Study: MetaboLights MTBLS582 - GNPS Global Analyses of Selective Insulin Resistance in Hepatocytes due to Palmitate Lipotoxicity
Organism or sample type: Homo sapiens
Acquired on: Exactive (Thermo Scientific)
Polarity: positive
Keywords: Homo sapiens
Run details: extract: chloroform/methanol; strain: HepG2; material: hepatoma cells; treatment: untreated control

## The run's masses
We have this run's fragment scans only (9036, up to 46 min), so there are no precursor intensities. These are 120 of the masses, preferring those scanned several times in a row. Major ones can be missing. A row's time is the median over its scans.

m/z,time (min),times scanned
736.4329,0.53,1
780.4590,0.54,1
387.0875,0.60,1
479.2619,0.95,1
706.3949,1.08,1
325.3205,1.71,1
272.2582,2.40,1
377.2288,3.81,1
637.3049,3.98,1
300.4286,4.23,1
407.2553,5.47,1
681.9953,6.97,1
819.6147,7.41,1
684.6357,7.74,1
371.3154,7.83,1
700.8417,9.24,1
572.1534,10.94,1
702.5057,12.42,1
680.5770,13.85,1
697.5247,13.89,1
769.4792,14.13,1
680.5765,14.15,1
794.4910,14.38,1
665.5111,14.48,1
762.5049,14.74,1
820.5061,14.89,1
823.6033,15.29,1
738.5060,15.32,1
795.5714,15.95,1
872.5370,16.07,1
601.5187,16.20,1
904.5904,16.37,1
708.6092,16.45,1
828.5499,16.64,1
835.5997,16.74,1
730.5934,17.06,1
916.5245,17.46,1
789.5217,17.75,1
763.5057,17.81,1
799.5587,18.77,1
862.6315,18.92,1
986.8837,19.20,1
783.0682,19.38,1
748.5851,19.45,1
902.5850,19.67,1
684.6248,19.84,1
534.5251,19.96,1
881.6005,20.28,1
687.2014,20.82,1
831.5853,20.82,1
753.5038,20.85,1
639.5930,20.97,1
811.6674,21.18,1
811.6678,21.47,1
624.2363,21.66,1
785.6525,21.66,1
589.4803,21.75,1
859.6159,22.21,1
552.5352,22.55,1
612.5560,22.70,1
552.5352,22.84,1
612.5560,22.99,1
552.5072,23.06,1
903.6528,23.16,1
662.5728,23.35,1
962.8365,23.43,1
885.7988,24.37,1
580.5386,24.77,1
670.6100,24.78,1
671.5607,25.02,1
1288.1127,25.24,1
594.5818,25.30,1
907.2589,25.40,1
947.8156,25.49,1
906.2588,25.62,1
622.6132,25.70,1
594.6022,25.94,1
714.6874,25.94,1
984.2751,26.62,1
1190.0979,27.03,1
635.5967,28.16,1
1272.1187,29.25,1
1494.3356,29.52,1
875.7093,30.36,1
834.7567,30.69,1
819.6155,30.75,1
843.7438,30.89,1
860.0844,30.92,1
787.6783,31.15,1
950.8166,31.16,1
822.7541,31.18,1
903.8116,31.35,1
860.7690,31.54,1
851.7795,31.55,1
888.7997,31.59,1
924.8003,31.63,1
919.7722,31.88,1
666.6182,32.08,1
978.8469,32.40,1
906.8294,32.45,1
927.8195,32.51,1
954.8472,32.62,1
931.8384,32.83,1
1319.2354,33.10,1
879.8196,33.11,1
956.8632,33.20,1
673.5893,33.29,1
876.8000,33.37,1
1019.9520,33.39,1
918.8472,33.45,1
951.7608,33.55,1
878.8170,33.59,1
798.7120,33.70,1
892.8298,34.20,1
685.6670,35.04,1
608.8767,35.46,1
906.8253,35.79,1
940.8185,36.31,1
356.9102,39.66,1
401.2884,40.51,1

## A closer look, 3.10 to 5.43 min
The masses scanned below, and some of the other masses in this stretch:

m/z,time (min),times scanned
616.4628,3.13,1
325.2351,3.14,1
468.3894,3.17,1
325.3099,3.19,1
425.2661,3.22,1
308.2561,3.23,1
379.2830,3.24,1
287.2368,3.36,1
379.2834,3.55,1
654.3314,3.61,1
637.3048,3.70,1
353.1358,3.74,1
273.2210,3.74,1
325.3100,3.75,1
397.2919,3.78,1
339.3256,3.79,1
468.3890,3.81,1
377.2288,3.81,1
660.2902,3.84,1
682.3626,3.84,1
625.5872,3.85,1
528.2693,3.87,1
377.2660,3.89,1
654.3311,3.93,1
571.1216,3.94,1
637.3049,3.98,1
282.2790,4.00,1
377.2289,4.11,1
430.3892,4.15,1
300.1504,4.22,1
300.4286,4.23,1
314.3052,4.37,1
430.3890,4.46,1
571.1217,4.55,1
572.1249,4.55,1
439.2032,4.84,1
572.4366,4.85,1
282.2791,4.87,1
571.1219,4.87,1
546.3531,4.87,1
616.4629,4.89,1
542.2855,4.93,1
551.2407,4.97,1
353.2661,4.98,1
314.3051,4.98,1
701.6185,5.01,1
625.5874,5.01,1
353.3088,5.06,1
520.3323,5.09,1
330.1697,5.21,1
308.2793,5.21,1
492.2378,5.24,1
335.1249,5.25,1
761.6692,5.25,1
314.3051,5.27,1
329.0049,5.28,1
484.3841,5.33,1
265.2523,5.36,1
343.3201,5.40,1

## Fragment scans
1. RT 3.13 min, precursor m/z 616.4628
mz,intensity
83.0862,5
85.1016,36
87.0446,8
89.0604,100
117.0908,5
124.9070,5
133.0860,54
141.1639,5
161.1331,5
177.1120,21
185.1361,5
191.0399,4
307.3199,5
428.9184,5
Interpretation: Tentatively CCCCCCCCCCOCCOCCOCCOCCOCCOCCOCCOCCOCCOCCO or a related isomer (C30H62O11, [M+NH4]+). Likely class: Organooxygen compounds.
Structure candidates for C30H62O11 [M+NH4]+, most likely first: CCCCCCCCCCOCCOCCOCCOCCOCCOCCOCCOCCOCCOCCO (36%); none of these (64%)
Peak formulas, by exact mass: m/z 177.1120 C8H17O4+; m/z 161.1331 C12H17+; m/z 141.1639 C10H21+; m/z 133.0860 C6H13O3+; m/z 117.0908 C6H13O2+; m/z 89.0604 C4H9O2+; m/z 87.0446 C4H7O2+; m/z 85.1016 C6H13+; m/z 83.0862 C6H11+

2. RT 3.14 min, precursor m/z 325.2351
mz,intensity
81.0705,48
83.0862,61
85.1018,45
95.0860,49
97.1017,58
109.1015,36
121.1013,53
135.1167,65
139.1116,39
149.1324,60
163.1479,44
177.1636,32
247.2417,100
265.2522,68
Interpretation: Small ions: 121.1013 C9H13+, 109.1015 C8H13+, 97.1017 C7H13+, 95.0860 C7H11+, 85.1018 C6H13+, 83.0862 C6H11+, 81.0705 C6H9+.

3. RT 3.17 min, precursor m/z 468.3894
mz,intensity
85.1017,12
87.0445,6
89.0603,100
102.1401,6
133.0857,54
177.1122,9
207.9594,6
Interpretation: Ion C24H54NO7+, likely [M+NH4]+ of C24H50O7; structure open.
Structure candidates for C24H50O7 [M+NH4]+, most likely first: Hexaethylene glycol monododecyl ether, CCCCCCCCCCCCOCCOCCOCCOCCOCCOCCO (15%); CCCCCCCCCCC(C)OCCOCCOCCOCCOCCOCCO (in silico) (5%); CCCCCCCC(CCCC)OCCOCCOCCOCCOCCOCCO (4%); none of these (76%)
Peak formulas, by exact mass: m/z 87.0445 C4H7O2+; m/z 85.1017 C6H13+

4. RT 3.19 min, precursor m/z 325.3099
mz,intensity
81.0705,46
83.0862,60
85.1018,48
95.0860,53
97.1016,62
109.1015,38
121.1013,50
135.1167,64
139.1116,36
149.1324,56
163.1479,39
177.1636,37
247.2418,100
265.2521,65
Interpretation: Composition C21H41O2+; not identified further. Likely class: Fatty Acyls.
Peak formulas, by exact mass: m/z 177.1636 C13H21+; m/z 163.1479 C12H19+; m/z 149.1324 C11H17+; m/z 139.1116 C9H15O+; m/z 135.1167 C10H15+; m/z 121.1013 C9H13+; m/z 109.1015 C8H13+; m/z 97.1016 C7H13+; m/z 95.0860 C7H11+; m/z 85.1018 C6H13+; m/z 83.0862 C6H11+; m/z 81.0705 C6H9+

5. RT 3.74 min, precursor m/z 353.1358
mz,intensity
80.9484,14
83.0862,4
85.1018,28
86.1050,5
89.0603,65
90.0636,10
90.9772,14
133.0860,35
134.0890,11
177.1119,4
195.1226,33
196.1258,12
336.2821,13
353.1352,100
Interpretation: Small ions: 133.0860 C6H13O3+, 89.0603 C4H9O2+, 85.1018 C6H13+, 83.0862 C6H11+. Possible markers: 133.0860 (polyethylene glycol unit), 89.0603 (polyethylene glycol unit).

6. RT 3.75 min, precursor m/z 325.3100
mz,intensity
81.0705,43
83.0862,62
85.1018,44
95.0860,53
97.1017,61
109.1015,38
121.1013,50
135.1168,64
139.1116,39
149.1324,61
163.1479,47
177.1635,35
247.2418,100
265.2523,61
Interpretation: Composition C21H41O2+; not identified further.
Peak formulas, by exact mass: m/z 177.1635 C13H21+; m/z 163.1479 C12H19+; m/z 149.1324 C11H17+; m/z 139.1116 C9H15O+; m/z 135.1168 C10H15+; m/z 121.1013 C9H13+; m/z 109.1015 C8H13+; m/z 97.1017 C7H13+; m/z 95.0860 C7H11+; m/z 85.1018 C6H13+; m/z 83.0862 C6H11+; m/z 81.0705 C6H9+

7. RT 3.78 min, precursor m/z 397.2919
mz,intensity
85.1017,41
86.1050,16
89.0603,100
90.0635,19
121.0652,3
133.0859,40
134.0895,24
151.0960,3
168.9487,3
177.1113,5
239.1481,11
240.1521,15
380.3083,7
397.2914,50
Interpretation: Small ions: 133.0859 C6H13O3+, 89.0603 C4H9O2+, 85.1017 C6H13+. Possible markers: 133.0859 (polyethylene glycol unit), 89.0603 (polyethylene glycol unit).

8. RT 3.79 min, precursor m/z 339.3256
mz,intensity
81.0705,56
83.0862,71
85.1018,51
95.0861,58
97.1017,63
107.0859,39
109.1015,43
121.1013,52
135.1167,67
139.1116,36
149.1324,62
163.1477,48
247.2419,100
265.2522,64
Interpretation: Composition C22H43O2+; not identified further. Likely class: Fatty Acyls.
Peak formulas, by exact mass: m/z 163.1477 C12H19+; m/z 149.1324 C11H17+; m/z 139.1116 C9H15O+; m/z 135.1167 C10H15+; m/z 121.1013 C9H13+; m/z 109.1015 C8H13+; m/z 107.0859 C8H11+; m/z 97.1017 C7H13+; m/z 95.0861 C7H11+; m/z 85.1018 C6H13+; m/z 83.0862 C6H11+; m/z 81.0705 C6H9+

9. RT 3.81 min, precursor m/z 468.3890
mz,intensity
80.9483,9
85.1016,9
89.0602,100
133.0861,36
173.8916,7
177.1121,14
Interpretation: Ion C24H54NO7+, likely [M+NH4]+ of C24H50O7; structure open.
Structure candidates for C24H50O7 [M+NH4]+, most likely first: Hexaethylene glycol monododecyl ether, CCCCCCCCCCCCOCCOCCOCCOCCOCCOCCO (15%); CCCCCCCCCCC(C)OCCOCCOCCOCCOCCOCCO (in silico) (5%); CCCCCCCC(CCCC)OCCOCCOCCOCCOCCOCCO (4%); none of these (76%)
Peak formulas, by exact mass: m/z 85.1016 C6H13+

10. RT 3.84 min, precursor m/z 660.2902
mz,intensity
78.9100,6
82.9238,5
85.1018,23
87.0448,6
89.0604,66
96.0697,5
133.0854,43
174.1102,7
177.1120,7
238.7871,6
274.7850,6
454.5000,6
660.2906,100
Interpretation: Small ions: 89.0604 C4H9O2+, 87.0448 C4H7O2+, 85.1018 C6H13+. Possible markers: 89.0604 (polyethylene glycol unit).

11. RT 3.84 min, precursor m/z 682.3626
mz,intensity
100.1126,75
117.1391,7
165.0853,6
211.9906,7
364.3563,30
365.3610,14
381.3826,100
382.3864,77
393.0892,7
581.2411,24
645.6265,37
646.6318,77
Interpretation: Small ions: 117.1391 C6H17N2+, 100.1126 C6H14N+.

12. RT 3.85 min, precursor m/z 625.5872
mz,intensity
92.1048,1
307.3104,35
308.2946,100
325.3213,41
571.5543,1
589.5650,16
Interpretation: Composition C38H77N2O4+; not identified further.

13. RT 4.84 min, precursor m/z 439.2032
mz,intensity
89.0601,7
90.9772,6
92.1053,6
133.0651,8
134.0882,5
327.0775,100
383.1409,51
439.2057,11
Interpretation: Precursor loses C4H8 to 383.1409. Small ions: 89.0601 C4H9O2+.

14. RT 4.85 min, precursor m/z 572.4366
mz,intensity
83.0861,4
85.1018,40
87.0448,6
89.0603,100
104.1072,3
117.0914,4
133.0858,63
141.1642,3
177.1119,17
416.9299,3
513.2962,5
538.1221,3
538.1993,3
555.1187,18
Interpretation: Tentatively CCCCCCCCCCOCCOCCOCCOCCOCCOCCOCCOCCOCCO or a related isomer (C28H58O10, [M+NH4]+).
Structure candidates for C28H58O10 [M+NH4]+, most likely first: CCCCCCCCCCOCCOCCOCCOCCOCCOCCOCCOCCOCCO (32%); CC(C)CCCCCCCOCCOCCOCCOCCOCCOCCOCCOCCOCCO (4%); none of these (64%)
Peak formulas, by exact mass: m/z 177.1119 C8H17O4+; m/z 133.0858 C6H13O3+; m/z 117.0914 C6H13O2+; m/z 89.0603 C4H9O2+; m/z 87.0448 C4H7O2+; m/z 85.1018 C6H13+; m/z 83.0861 C6H11+

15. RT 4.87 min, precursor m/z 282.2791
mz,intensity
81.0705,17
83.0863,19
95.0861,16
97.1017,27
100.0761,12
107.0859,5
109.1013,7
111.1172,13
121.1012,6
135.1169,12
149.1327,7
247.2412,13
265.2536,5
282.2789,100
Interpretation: A weak lead: FA 18:1 amide, C18H35NO, [M+H]+.
Peak formulas, by exact mass: m/z 282.2789 C18H36NO+ precursor; m/z 265.2536 C18H33O+; m/z 149.1327 C11H17+; m/z 135.1169 C10H15+; m/z 121.1012 C9H13+; m/z 111.1172 C8H15+; m/z 109.1013 C8H13+; m/z 107.0859 C8H11+; m/z 100.0761 C5H10NO+; m/z 97.1017 C7H13+; m/z 95.0861 C7H11+; m/z 83.0863 C6H11+; m/z 81.0705 C6H9+

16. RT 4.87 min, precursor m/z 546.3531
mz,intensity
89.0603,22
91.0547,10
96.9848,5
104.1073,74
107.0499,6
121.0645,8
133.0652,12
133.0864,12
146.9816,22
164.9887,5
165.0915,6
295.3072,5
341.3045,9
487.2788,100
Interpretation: A weak lead: LPC 18:0, C26H54NO7P, [M+Na]+.
Peak formulas, by exact mass: m/z 165.0915 C10H13O2+; m/z 146.9816 C2H5NaO4P+; m/z 133.0652 C9H9O+; m/z 121.0645 C8H9O+; m/z 107.0499 C7H7O+; m/z 104.1073 C5H14NO+; m/z 91.0547 C7H7+

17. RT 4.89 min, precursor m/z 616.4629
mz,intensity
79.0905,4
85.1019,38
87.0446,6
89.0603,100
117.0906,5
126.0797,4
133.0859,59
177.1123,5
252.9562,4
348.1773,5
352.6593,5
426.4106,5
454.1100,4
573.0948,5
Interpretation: Tentatively CCCCCCCCCCOCCOCCOCCOCCOCCOCCOCCOCCOCCOCCO or a related isomer (C30H62O11, [M+NH4]+).
Structure candidates for C30H62O11 [M+NH4]+, most likely first: CCCCCCCCCCOCCOCCOCCOCCOCCOCCOCCOCCOCCOCCO (36%); none of these (64%)
Peak formulas, by exact mass: m/z 177.1123 C8H17O4+; m/z 133.0859 C6H13O3+; m/z 117.0906 C6H13O2+; m/z 89.0603 C4H9O2+; m/z 87.0446 C4H7O2+; m/z 85.1019 C6H13+

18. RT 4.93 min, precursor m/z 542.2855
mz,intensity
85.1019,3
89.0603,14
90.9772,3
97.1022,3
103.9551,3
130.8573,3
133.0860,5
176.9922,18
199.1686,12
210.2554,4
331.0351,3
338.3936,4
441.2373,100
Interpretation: Small ions: 133.0860 C6H13O3+, 89.0603 C4H9O2+.

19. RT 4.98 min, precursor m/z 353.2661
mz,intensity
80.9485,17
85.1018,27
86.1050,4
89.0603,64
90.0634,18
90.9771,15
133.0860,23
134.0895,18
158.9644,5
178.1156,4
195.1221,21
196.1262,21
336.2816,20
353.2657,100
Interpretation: Small ions: 133.0860 C6H13O3+, 89.0603 C4H9O2+, 85.1018 C6H13+. Possible markers: 133.0860 (polyethylene glycol unit), 89.0603 (polyethylene glycol unit).

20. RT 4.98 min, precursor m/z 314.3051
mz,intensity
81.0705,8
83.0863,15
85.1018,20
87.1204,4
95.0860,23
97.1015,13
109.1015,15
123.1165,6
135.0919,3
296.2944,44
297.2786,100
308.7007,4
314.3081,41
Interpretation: Composition C19H40NO2+; not identified further.

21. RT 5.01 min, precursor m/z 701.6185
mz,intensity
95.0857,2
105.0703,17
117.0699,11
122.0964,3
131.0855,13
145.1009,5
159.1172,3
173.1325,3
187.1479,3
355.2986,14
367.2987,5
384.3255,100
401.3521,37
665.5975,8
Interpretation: Best ion formula, uncertain: C44H81N2O4+.
Structure candidates for C44H80N2O4 [M+H]+, most likely first: CCCCCCC(O)CCCCCCCCCCC(=O)NCc1cccc(CNC(=O)CCCCCCCCCCC(O)CCCCCC)c1 (33%); none of these (67%)
Peak formulas, by exact mass: m/z 145.1009 C11H13+; m/z 131.0855 C10H11+; m/z 117.0699 C9H9+; m/z 105.0703 C8H9+

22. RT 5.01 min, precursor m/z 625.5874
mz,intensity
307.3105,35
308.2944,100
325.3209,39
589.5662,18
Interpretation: Composition C38H77N2O4+; not identified further.

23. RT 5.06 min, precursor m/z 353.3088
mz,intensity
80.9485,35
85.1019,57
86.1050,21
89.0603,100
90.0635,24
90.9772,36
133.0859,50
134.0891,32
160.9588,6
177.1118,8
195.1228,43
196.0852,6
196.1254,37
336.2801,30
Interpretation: Small ions: 89.0603 C4H9O2+, 85.1019 C6H13+. Possible markers: 89.0603 (polyethylene glycol unit).

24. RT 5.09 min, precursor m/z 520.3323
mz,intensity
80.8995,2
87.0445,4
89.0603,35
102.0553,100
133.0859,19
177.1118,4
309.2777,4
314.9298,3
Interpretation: Best ion formula, uncertain: C22H50NO12+.
Peak formulas, by exact mass: m/z 177.1118 C8H17O4+; m/z 133.0859 C6H13O3+; m/z 89.0603 C4H9O2+

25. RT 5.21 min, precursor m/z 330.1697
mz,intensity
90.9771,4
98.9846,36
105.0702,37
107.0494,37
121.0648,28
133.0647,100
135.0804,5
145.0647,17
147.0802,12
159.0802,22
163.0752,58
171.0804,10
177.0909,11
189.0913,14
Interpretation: Tentatively c1cc(OCC2CO2)ccc1Cc1ccc(OCC2CO2)cc1 or a related isomer (C19H20O4, [M+NH4]+).
Structure candidates for C19H20O4 [M+NH4]+, most likely first: c1cc(OCC2CO2)ccc1Cc1ccc(OCC2CO2)cc1 (15%); c1ccc(OCC2CO2)c(Cc2ccccc2OCC2CO2)c1 (12%); c1ccc(OCC2CO2)c(Cc2ccc(OCC3CO3)cc2)c1 (7%); none of these (66%)
Peak formulas, by exact mass: m/z 189.0913 C12H13O2+; m/z 177.0909 C11H13O2+; m/z 171.0804 C12H11O+; m/z 163.0752 C10H11O2+; m/z 159.0802 C11H11O+; m/z 147.0802 C10H11O+; m/z 145.0647 C10H9O+; m/z 135.0804 C9H11O+; m/z 133.0647 C9H9O+; m/z 121.0648 C8H9O+; m/z 107.0494 C7H7O+; m/z 105.0702 C8H9+

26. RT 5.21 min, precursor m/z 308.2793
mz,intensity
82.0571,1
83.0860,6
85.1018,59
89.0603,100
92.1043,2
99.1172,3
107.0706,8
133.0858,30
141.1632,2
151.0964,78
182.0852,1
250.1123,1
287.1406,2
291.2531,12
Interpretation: Tentatively 2-[2-(2-decoxyethoxy)ethoxy]ethanol, CCCCCCCCCCOCCOCCOCCO or a related isomer (C16H34O4, [M+NH4]+).
Structure candidates for C16H34O4 [M+NH4]+, most likely first: 2-[2-(2-decoxyethoxy)ethoxy]ethanol, CCCCCCCCCCOCCOCCOCCO (44%); 2-[2-[2-(8-methylnonoxy)ethoxy]ethoxy]ethanol, CC(C)CCCCCCCOCCOCCOCCO (11%); none of these (45%)
Peak formulas, by exact mass: m/z 151.0964 C6H15O4+; m/z 107.0706 C4H11O3+; m/z 85.1018 C6H13+; m/z 83.0860 C6H11+

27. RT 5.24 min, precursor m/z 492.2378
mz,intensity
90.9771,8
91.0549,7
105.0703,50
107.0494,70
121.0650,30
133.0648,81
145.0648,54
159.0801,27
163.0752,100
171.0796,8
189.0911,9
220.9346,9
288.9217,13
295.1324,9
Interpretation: Ion C29H34NO6+, likely [M+NH4]+ of C29H30O6; structure open. Likely class: Benzene and substituted derivatives.
Structure candidates for C29H30O6 [M+NH4]+, most likely first: c1ccc(OCC2CO2)c(Cc2cccc(Cc3ccccc3OCC3CO3)c2OCC2CO2)c1 (9%); CC(c1ccc(OCC2CO2)cc1)(c1ccc(OCC2CO2)cc1)c1ccc(OCC2CO2)cc1 (6%); c1cc(OCC2CO2)ccc1Cc1ccc(Cc2ccc(OCC3CO3)cc2)c(OCC2CO2)c1 (4%); none of these (81%)
Peak formulas, by exact mass: m/z 189.0911 C12H13O2+; m/z 163.0752 C10H11O2+; m/z 159.0801 C11H11O+; m/z 145.0648 C10H9O+; m/z 133.0648 C9H9O+; m/z 121.0650 C8H9O+; m/z 107.0494 C7H7O+; m/z 105.0703 C8H9+; m/z 91.0549 C7H7+

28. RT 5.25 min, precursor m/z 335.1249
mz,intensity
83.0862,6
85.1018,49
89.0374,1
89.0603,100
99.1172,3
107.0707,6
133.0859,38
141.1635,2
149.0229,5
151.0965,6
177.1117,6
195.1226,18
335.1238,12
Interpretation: Tentatively c1cc(OCC2CO2)ccc1Cc1ccc(OCC2CO2)cc1 or a related isomer (C19H20O4, [M+Na]+). This ion alone may not settle the call.
Peak formulas, by exact mass: m/z 335.1238 C19H20NaO4+ precursor; m/z 149.0229 C8H5O3+; m/z 107.0707 C4H11O3+; m/z 85.1018 C6H13+; m/z 83.0862 C6H11+

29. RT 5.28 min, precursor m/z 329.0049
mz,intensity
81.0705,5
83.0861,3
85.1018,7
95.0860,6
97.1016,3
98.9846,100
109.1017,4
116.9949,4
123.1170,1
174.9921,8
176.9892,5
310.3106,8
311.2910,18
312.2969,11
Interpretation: Small ions: 95.0860 C7H11+, 85.1018 C6H13+.

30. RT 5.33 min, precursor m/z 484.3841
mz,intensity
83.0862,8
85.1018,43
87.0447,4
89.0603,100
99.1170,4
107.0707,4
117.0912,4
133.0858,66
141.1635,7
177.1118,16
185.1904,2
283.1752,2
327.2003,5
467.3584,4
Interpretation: Tentatively CCCCCCCCCCOCCOCCOCCOCCOCCOCCOCCO or a related isomer (C24H50O8, [M+NH4]+).
Peak formulas, by exact mass: m/z 467.3584 C24H51O8+; m/z 177.1118 C8H17O4+; m/z 141.1635 C10H21+; m/z 133.0858 C6H13O3+; m/z 89.0603 C4H9O2+; m/z 85.1018 C6H13+; m/z 83.0862 C6H11+

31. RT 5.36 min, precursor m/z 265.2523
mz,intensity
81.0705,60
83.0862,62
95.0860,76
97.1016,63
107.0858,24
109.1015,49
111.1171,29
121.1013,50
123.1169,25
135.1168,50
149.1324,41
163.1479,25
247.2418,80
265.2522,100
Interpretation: Composition C18H33O+; not identified further. May be an in-source fragment.
Peak formulas, by exact mass: m/z 265.2522 C18H33O+ precursor; m/z 163.1479 C12H19+; m/z 149.1324 C11H17+; m/z 135.1168 C10H15+; m/z 123.1169 C9H15+; m/z 121.1013 C9H13+; m/z 111.1171 C8H15+; m/z 109.1015 C8H13+; m/z 107.0858 C8H11+; m/z 97.1016 C7H13+; m/z 95.0860 C7H11+; m/z 83.0862 C6H11+; m/z 81.0705 C6H9+

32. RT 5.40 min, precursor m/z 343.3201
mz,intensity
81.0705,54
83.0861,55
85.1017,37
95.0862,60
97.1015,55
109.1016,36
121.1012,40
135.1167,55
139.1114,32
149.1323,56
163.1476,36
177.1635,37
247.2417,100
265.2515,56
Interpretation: Ion C21H43O3+, likely [M+H]+ of C21H42O3; structure open.
Peak formulas, by exact mass: m/z 177.1635 C13H21+; m/z 149.1323 C11H17+; m/z 139.1114 C9H15O+; m/z 135.1167 C10H15+; m/z 121.1012 C9H13+; m/z 109.1016 C8H13+; m/z 97.1015 C7H13+; m/z 95.0862 C7H11+; m/z 85.1017 C6H13+; m/z 83.0861 C6H11+; m/z 81.0705 C6H9+

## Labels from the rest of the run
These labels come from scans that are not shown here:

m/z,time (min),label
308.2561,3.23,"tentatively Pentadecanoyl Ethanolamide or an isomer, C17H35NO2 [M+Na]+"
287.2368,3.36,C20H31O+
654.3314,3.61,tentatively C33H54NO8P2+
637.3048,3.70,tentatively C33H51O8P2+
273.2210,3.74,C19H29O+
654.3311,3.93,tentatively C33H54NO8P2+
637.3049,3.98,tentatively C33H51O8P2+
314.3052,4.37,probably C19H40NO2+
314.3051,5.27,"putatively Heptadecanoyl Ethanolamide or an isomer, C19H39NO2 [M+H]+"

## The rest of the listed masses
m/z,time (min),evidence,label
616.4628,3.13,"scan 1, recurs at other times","tentatively CCCCCCCCCCOCCOCCOCCOCCOCCOCCOCCOCCOCCOCCO or an isomer, C30H62O11 [M+NH4]+, usually a lab contaminant (perhaps background, or a peak's tail)"
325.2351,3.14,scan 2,not assigned
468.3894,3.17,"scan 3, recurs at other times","probably C24H50O7 [M+NH4]+ (perhaps background, or a peak's tail)"
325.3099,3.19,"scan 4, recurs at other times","C21H41O2+ (perhaps background, or a peak's tail)"
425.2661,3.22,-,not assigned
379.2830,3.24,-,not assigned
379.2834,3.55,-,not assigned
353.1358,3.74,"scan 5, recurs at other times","not assigned (perhaps background, or a peak's tail)"
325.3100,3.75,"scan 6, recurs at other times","C21H41O2+ (perhaps background, or a peak's tail)"
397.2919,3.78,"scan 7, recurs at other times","not assigned (perhaps background, or a peak's tail)"
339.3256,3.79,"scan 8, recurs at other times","C22H43O2+ (perhaps background, or a peak's tail)"
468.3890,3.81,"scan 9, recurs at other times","probably C24H50O7 [M+NH4]+ (perhaps background, or a peak's tail)"
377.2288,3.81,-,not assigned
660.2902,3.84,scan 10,not assigned
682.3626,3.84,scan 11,not assigned
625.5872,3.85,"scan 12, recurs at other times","probably C38H77N2O4+ (perhaps background, or a peak's tail)"
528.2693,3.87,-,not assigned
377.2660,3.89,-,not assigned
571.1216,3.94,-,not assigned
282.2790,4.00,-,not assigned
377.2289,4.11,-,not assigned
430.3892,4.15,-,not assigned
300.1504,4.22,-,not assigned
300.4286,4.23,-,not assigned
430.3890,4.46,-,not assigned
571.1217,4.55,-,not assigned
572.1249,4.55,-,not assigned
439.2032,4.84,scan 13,not assigned
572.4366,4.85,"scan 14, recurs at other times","tentatively CCCCCCCCCCOCCOCCOCCOCCOCCOCCOCCOCCOCCO or an isomer, C28H58O10 [M+NH4]+, usually a lab contaminant (perhaps background, or a peak's tail)"
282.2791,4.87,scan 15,"tentatively FA 18:1 amide, C18H35NO [M+H]+, usually a lab contaminant"
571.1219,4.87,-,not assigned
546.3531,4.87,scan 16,"tentatively LPC 18:0, C26H54NO7P [M+Na]+"
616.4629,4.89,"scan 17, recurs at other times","tentatively CCCCCCCCCCOCCOCCOCCOCCOCCOCCOCCOCCOCCOCCO or an isomer, C30H62O11 [M+NH4]+, usually a lab contaminant (perhaps background, or a peak's tail)"
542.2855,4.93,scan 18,not assigned
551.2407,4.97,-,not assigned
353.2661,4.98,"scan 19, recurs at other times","not assigned (perhaps background, or a peak's tail)"
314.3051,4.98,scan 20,probably C19H40NO2+
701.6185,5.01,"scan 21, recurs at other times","tentatively C44H81N2O4+ (perhaps background, or a peak's tail)"
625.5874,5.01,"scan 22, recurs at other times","probably C38H77N2O4+ (perhaps background, or a peak's tail)"
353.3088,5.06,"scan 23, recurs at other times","not assigned (perhaps background, or a peak's tail)"
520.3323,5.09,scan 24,tentatively C22H50NO12+
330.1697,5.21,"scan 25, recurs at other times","tentatively c1cc(OCC2CO2)ccc1Cc1ccc(OCC2CO2)cc1 or an isomer, C19H20O4 [M+NH4]+, usually a lab contaminant (perhaps background, or a peak's tail)"
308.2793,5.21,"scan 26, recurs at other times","tentatively 2-[2-(2-decoxyethoxy)ethoxy]ethanol or an isomer, C16H34O4 [M+NH4]+, usually a lab contaminant (perhaps background, or a peak's tail)"
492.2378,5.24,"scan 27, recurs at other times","probably C29H30O6 [M+NH4]+ (perhaps background, or a peak's tail)"
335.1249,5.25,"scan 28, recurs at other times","tentatively c1cc(OCC2CO2)ccc1Cc1ccc(OCC2CO2)cc1 or an isomer, C19H20O4 [M+Na]+, usually a lab contaminant (perhaps background, or a peak's tail)"
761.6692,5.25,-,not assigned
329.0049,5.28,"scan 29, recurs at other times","not assigned (perhaps background, or a peak's tail)"
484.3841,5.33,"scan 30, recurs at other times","tentatively CCCCCCCCCCOCCOCCOCCOCCOCCOCCOCCO or an isomer, C24H50O8 [M+NH4]+, usually a lab contaminant (perhaps background, or a peak's tail)"
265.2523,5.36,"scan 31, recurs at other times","C18H33O+ (perhaps background, or a peak's tail)"
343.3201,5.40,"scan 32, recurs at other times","probably C21H42O3 [M+H]+ (perhaps background, or a peak's tail)"